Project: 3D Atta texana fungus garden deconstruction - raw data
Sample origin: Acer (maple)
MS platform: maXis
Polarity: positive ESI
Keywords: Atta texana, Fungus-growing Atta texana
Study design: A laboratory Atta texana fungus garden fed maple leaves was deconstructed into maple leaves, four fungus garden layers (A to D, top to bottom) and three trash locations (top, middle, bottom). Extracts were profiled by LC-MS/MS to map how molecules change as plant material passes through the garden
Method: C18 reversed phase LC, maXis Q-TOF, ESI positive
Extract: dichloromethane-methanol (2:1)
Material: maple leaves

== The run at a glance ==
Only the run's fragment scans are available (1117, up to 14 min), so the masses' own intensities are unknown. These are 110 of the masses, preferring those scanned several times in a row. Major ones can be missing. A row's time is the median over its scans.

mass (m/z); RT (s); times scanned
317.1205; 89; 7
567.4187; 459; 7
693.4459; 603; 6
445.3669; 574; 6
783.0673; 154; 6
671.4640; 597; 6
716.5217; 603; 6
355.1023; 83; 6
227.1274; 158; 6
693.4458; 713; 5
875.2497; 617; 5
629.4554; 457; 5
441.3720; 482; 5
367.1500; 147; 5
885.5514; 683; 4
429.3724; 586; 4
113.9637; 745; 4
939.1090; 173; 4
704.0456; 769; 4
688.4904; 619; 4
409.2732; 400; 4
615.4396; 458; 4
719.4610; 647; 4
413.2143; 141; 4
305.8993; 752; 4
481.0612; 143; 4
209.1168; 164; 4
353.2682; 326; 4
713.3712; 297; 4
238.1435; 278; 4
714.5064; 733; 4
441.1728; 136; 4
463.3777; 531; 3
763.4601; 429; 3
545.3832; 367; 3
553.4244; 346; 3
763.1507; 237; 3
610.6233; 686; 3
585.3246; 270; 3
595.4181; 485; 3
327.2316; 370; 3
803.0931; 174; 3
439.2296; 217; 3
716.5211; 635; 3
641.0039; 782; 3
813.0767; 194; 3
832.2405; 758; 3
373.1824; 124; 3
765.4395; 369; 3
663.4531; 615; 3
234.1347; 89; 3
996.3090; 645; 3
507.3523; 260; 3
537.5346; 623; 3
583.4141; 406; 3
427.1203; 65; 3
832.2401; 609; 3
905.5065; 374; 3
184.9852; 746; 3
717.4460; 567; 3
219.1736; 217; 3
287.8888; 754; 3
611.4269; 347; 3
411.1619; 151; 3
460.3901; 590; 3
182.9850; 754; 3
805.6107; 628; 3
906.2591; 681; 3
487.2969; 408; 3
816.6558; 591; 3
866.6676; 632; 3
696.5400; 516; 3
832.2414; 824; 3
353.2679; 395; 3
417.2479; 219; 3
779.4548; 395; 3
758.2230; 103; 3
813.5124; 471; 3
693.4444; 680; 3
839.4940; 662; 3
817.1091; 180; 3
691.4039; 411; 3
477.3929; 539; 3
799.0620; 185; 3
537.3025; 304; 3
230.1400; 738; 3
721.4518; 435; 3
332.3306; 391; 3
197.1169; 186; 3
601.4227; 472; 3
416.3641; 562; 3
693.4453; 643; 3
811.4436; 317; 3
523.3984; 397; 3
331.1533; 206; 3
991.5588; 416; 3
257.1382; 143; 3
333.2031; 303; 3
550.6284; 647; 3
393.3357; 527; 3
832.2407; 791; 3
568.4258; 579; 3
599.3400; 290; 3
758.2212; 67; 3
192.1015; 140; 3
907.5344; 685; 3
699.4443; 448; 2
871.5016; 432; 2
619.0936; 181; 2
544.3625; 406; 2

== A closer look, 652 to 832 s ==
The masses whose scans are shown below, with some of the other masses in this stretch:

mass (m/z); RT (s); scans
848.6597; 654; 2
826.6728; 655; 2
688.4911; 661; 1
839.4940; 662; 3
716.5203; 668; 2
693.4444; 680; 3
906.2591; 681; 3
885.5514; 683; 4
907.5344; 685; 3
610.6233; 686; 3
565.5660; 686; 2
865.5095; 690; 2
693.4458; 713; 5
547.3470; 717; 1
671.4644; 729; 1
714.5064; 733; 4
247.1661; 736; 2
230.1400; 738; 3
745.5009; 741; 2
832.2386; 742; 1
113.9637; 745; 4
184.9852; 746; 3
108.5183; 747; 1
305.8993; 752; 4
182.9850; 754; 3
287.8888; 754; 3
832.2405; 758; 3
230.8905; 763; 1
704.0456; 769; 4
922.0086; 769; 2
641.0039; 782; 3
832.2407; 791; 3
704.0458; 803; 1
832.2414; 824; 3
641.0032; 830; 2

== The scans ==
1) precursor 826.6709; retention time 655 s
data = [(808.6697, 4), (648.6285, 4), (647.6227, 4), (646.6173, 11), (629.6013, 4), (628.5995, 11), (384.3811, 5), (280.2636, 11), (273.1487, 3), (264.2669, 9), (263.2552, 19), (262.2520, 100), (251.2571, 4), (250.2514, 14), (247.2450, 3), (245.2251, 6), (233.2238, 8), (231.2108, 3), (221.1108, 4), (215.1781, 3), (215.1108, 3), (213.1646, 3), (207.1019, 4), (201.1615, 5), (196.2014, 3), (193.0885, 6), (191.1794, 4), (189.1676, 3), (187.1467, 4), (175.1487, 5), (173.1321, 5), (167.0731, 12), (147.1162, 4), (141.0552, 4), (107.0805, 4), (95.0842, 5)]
A weak lead: HexCer 42:2;O3, C48H91NO9, [M+H]+. A better scan would help confirm this. (p = 0.68).
Fragment ions:
  648.6285 C42H82NO3+ (loss of C6H10O6)
  280.2636 C18H34NO+
  262.2520 C18H32N+
  250.2514 C17H32N+
  245.2251 C18H29+
  207.1019 C12H15O3+
  175.1487 C13H19+
  173.1321 C13H17+
  167.0731 C12H9N+•
  147.1162 C11H15+

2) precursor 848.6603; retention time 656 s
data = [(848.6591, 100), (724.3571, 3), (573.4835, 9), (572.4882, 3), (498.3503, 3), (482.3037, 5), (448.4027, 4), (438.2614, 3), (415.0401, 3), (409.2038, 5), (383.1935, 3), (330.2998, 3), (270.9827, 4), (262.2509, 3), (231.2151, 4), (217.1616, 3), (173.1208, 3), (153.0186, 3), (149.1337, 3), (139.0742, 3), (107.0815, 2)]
Ion formula probably C48H91NNaO9+. Another ion of the same compound would help confirm this.

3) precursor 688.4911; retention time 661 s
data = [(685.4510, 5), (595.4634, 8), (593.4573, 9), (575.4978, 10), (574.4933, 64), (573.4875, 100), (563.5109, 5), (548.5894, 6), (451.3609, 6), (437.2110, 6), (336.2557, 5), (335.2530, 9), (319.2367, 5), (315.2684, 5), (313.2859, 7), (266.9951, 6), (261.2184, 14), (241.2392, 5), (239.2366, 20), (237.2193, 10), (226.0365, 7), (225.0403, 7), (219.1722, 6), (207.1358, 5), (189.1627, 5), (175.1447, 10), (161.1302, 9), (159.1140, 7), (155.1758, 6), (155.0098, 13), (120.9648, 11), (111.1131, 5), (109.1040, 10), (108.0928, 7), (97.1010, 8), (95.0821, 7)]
The ion is C37H71NO8P+. (p = 0.95). Likely class: Glycerophospholipids.
Fragment ions:
  574.4933 C33H69NO4P+ (loss of C4H2O4)
  315.2684 C22H35O+
  239.2366 C16H31O+
  189.1627 C14H21+
  155.0098 C3H8O5P+
  97.1010 C7H13+

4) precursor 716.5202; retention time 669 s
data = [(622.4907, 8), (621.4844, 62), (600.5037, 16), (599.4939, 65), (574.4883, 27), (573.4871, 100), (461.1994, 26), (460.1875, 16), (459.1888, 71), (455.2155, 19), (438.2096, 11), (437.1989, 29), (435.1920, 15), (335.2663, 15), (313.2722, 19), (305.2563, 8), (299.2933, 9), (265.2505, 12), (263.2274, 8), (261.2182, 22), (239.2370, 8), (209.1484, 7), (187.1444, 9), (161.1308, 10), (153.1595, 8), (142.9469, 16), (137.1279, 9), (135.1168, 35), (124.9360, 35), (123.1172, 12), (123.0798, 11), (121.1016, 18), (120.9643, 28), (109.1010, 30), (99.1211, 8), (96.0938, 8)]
The ion is C39H75NO8P+.

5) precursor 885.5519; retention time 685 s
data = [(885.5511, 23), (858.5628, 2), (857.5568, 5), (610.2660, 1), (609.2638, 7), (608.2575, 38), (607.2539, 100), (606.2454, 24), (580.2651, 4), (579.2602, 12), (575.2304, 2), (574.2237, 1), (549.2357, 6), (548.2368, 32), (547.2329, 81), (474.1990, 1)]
Likely formula C55H72N4O6 ([M+H]+, ion C55H73N4O6+). (p = 0.90). Likely class: Tetrapyrroles and derivatives.
Fragment ions:
  885.5511 C55H73N4O6+ (precursor)
  857.5568 C54H73N4O5+ (loss of CO)
  607.2539 C35H35N4O6+
  606.2454 C35H34N4O6+•
  579.2602 C34H35N4O5+
  547.2329 C33H31N4O4+

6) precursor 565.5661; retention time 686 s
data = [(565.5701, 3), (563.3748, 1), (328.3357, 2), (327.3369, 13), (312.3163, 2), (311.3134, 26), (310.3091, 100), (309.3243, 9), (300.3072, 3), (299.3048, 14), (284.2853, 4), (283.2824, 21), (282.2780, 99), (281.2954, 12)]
Likely N-[2-(hexadecanoylamino)ethyl]octadecanamide, CCCCCCCCCCCCCCCCCC(=O)NCCNC(=O)CCCCCCCCCCCCCCC or a close isomer (C36H72N2O2, [M+H]+). (p = 0.73). Likely class: Fatty Acyls.
Fragment ions:
  565.5701 C36H73N2O2+ (precursor)
  327.3369 C20H43N2O+
  310.3091 C20H40NO+
  299.3048 C18H39N2O+
  282.2780 C18H36NO+
  281.2954 C18H37N2+

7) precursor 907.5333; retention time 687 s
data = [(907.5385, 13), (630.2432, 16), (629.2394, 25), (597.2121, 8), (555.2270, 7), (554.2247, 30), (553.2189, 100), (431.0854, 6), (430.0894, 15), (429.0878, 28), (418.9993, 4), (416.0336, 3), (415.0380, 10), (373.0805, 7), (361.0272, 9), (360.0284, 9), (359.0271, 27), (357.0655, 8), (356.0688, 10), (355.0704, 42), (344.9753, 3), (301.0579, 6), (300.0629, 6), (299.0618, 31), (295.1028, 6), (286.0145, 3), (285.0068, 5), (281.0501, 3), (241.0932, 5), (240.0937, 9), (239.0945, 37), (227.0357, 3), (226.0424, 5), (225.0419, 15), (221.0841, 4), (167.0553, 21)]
Elutes with scan 5, and the two masses fit one molecule, C55H72N4O6, as [M+H]+ there and [M+Na]+ here. So this ion is probably C55H72N4NaO6+.
Fragment ions:
  907.5385 C55H72N4NaO6+ (precursor)
  630.2432 C35H35N4NaO6+•
  597.2121 C34H30N4NaO5+
  553.2189 C33H30N4NaO3+
  355.0704 C21H11N2O4+
  301.0579 C16H10N2NaO3+
  295.1028 C12H15N4O5+
  241.0932 C9H13N4O4+
  239.0945 C15H13NO2+•
Ranked candidates for C55H72N4O6 [M+Na]+:
  Pheophytin-b, C=Cc1c(C)c2cc3nc(c4c5[nH]c(cc6nc(cc1[nH]2)C(C=O)=C6CC)c(C)c5C(=O)C4C(=O)OC)C(CCC(=O)OCC=C(C)CCCC(C)CCCC(C)CCCC(C)C)C3C, p=0.15
  C=CC1=C(C)C2=NC1=CC1=NC(=CC3=NC4=C(C5=NC(=C2)C(C)C5CC(O)C(=O)OCC=C(C)CCCC(C)CCCC(C)CCCC(C)C)C(C(=O)OC)C(=O)C4=C3C)C(CC)=C1C, p=0.03
  not listed, p=0.82

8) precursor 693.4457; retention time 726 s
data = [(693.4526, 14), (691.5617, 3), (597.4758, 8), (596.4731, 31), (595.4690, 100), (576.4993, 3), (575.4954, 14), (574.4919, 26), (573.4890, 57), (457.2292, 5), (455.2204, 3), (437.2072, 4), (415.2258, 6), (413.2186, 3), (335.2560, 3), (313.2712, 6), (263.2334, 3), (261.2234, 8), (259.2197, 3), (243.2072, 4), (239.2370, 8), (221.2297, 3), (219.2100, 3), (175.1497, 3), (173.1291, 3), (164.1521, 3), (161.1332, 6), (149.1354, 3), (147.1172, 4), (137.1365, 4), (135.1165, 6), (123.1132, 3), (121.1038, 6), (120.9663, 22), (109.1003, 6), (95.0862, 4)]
[M+Na]+ of PA 34:3, C37H67O8P. Another ion of the same compound would help confirm this. (p = 0.90).
Fragment ions:
  693.4526 C37H67NaO8P+ (precursor)
  595.4690 C37H64NaO4+ (loss of H3PO4)
  437.2072 C21H35NaO6P+
  415.2258 C21H36O6P+
  239.2370 C16H31O+
  161.1332 C12H17+
  135.1165 C10H15+
  109.1003 C8H13+
  95.0862 C7H11+

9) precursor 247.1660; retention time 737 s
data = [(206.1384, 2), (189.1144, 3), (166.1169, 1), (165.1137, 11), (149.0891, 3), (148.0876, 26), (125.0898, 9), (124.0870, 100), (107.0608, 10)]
Ion formula probably C12H19N6+. (p = 0.74).
Fragment ions:
  165.1137 C8H13N4+ (loss of C4H6N2)
  148.0876 C8H10N3+ (loss of C4H9N3)
  124.0870 C6H10N3+ (loss of C6H9N3)
  107.0608 C6H7N2+ (loss of C6H12N4)

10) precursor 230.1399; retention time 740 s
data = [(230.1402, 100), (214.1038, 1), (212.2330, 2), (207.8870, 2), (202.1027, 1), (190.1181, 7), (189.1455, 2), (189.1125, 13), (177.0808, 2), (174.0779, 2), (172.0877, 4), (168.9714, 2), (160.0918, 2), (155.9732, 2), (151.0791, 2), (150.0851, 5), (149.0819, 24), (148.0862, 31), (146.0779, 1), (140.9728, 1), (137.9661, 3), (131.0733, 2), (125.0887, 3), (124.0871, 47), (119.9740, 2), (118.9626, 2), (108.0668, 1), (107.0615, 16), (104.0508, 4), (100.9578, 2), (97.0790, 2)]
The ion is C12H16N5+. (p = 0.98). Likely class: Diazines. A better scan would help confirm this.
Fragment ions:
  230.1402 C12H16N5+ (precursor)
  189.1125 C10H13N4+ (loss of C2H3N)
  149.0819 C7H9N4+ (loss of C5H7N)
  148.0862 C8H10N3+ (loss of C4H6N2)
  124.0871 C6H10N3+ (loss of C6H6N2)

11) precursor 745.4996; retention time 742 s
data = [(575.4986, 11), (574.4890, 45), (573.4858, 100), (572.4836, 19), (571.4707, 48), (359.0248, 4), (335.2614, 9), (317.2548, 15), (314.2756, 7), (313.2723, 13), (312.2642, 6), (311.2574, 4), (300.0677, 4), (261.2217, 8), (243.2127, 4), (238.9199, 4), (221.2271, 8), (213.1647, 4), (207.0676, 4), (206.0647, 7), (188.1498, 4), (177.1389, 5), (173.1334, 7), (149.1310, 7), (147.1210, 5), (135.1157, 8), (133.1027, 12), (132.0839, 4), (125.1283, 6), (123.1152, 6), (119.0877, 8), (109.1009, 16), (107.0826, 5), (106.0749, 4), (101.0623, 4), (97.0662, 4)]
Ion formula probably C40H74O10P+.
Fragment ions:
  573.4858 C37H65O4+ (loss of C3H9O6P)
  571.4707 C37H63O4+
  313.2723 C19H37O3+
  311.2574 C19H35O3+
  261.2217 C18H29O+
  221.2271 C16H29+
  135.1157 C10H15+
  109.1009 C8H13+

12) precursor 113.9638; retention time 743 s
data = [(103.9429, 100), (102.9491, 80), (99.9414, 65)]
Likely inorganic or metal-containing ion. A better scan would help confirm this. (p = 0.78)

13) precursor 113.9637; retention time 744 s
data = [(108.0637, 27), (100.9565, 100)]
Likely inorganic or metal-containing ion. (p = 0.80)

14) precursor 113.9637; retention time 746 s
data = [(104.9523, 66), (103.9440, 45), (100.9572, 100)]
Likely inorganic or metal-containing ion. (p = 0.80)

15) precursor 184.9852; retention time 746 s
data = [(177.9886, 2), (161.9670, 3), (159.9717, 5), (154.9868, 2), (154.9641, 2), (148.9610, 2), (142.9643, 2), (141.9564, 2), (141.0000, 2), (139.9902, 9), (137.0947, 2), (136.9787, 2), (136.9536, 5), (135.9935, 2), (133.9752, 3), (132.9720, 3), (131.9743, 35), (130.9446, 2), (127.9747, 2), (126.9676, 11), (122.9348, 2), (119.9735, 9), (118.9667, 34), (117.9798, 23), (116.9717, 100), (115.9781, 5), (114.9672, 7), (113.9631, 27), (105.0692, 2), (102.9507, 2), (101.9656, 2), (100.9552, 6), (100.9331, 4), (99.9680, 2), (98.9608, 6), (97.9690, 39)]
Likely inorganic or metal-containing ion. (p = 0.80)

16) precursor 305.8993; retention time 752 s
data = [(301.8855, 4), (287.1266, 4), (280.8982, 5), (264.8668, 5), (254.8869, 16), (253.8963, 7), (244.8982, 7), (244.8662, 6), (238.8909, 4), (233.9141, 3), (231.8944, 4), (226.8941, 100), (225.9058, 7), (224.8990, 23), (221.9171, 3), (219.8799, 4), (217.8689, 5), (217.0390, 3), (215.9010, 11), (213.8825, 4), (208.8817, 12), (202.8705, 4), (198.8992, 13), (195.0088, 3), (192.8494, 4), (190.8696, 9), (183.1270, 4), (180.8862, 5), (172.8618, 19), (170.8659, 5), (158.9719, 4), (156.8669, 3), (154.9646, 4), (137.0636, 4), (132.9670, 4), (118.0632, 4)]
Likely inorganic or metal-containing ion. (p = 0.65)

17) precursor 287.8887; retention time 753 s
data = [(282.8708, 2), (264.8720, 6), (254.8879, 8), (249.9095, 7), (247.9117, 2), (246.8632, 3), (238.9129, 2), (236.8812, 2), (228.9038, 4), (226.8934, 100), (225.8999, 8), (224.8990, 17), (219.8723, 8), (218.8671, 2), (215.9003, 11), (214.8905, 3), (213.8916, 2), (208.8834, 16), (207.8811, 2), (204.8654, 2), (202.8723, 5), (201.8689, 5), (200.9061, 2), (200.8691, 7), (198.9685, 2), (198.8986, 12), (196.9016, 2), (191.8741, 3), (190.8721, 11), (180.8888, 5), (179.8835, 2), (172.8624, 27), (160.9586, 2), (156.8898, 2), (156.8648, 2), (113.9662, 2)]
Likely inorganic or metal-containing ion. (p = 0.80)

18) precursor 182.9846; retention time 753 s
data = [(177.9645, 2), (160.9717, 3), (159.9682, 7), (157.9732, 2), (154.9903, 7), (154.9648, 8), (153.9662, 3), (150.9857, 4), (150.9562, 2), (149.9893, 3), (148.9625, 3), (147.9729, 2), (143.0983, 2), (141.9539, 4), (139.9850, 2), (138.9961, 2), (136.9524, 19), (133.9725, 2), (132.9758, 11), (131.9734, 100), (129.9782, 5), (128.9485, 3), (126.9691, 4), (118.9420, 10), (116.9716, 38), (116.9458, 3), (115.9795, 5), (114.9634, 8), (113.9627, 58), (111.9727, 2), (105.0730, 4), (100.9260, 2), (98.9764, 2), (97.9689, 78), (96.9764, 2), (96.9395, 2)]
Likely inorganic or metal-containing ion. (p = 0.80)

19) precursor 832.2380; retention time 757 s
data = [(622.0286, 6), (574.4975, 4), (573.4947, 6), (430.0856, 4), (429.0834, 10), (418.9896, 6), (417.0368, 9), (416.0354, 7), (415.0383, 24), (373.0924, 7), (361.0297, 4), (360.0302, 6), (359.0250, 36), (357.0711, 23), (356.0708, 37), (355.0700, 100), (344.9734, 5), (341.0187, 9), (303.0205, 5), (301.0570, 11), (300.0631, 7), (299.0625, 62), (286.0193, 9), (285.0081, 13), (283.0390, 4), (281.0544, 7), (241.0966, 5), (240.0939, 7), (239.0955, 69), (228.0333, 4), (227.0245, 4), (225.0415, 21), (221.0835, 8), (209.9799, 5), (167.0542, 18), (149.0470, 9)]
Likely siloxane background ion. (p = 0.95)

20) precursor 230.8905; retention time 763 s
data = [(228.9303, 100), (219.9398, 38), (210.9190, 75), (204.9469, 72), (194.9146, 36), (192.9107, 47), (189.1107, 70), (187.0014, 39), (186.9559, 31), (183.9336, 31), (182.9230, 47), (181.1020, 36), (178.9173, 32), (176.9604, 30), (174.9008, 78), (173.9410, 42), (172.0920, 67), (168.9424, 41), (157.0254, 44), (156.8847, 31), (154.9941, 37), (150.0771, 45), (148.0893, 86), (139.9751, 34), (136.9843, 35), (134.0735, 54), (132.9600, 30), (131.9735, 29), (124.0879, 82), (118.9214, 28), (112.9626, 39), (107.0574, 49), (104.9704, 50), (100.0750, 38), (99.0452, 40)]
Likely inorganic or metal-containing ion. (p = 0.65)

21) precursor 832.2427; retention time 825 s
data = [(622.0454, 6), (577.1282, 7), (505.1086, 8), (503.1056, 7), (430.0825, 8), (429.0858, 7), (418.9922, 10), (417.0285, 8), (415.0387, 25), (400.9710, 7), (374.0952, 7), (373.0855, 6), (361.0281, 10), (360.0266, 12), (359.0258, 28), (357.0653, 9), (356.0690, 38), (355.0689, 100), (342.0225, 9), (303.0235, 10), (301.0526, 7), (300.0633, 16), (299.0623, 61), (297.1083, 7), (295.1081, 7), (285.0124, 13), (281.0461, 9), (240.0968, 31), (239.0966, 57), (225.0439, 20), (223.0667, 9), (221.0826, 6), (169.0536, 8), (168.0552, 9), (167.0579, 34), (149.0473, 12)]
Likely siloxane background ion. (p = 0.95)

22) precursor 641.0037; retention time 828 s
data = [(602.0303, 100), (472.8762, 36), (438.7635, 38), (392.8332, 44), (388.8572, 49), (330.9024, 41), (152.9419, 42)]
Likely inorganic or metal-containing ion. (p = 0.65)

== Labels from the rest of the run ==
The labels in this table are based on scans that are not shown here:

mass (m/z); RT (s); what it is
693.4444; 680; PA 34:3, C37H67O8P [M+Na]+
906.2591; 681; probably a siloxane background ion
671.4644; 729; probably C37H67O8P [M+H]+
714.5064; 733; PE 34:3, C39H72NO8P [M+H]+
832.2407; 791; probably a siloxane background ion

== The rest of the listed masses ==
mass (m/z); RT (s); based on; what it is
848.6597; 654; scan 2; tentatively C48H91NNaO9+
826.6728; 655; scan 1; tentatively HexCer 42:2;O3, C48H91NO9 [M+H]+
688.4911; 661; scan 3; C37H71NO8P+
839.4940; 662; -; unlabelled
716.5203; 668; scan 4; probably C39H75NO8P+
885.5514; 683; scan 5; probably C55H72N4O6 [M+H]+
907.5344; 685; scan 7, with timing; probably [M+Na]+ of the molecule that gives 885.5514 (C55H72N4O6)
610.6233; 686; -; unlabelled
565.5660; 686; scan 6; likely N-[2-(hexadecanoylamino)ethyl]octadecanamide or an isomer, C36H72N2O2 [M+H]+, usually a lab contaminant
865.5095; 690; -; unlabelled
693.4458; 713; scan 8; likely PA 34:3, C37H67O8P [M+Na]+
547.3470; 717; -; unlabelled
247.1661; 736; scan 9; tentatively C12H19N6+
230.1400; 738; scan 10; probably C12H16N5+
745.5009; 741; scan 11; tentatively C40H74O10P+
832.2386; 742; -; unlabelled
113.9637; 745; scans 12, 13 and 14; probably an inorganic or metal-containing ion
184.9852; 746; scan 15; probably an inorganic or metal-containing ion
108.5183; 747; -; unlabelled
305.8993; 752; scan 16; probably an inorganic or metal-containing ion
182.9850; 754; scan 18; probably an inorganic or metal-containing ion
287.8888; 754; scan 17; probably an inorganic or metal-containing ion
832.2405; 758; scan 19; probably a siloxane background ion
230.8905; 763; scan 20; probably an inorganic or metal-containing ion
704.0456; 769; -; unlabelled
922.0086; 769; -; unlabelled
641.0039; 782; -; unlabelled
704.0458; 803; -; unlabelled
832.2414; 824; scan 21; probably a siloxane background ion
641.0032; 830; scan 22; probably an inorganic or metal-containing ion

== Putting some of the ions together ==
- At 683 s, 2 masses probably come from one molecule, C55H72N4O6: 885.5514 [M+H]+ and 907.5344 [M+Na]+.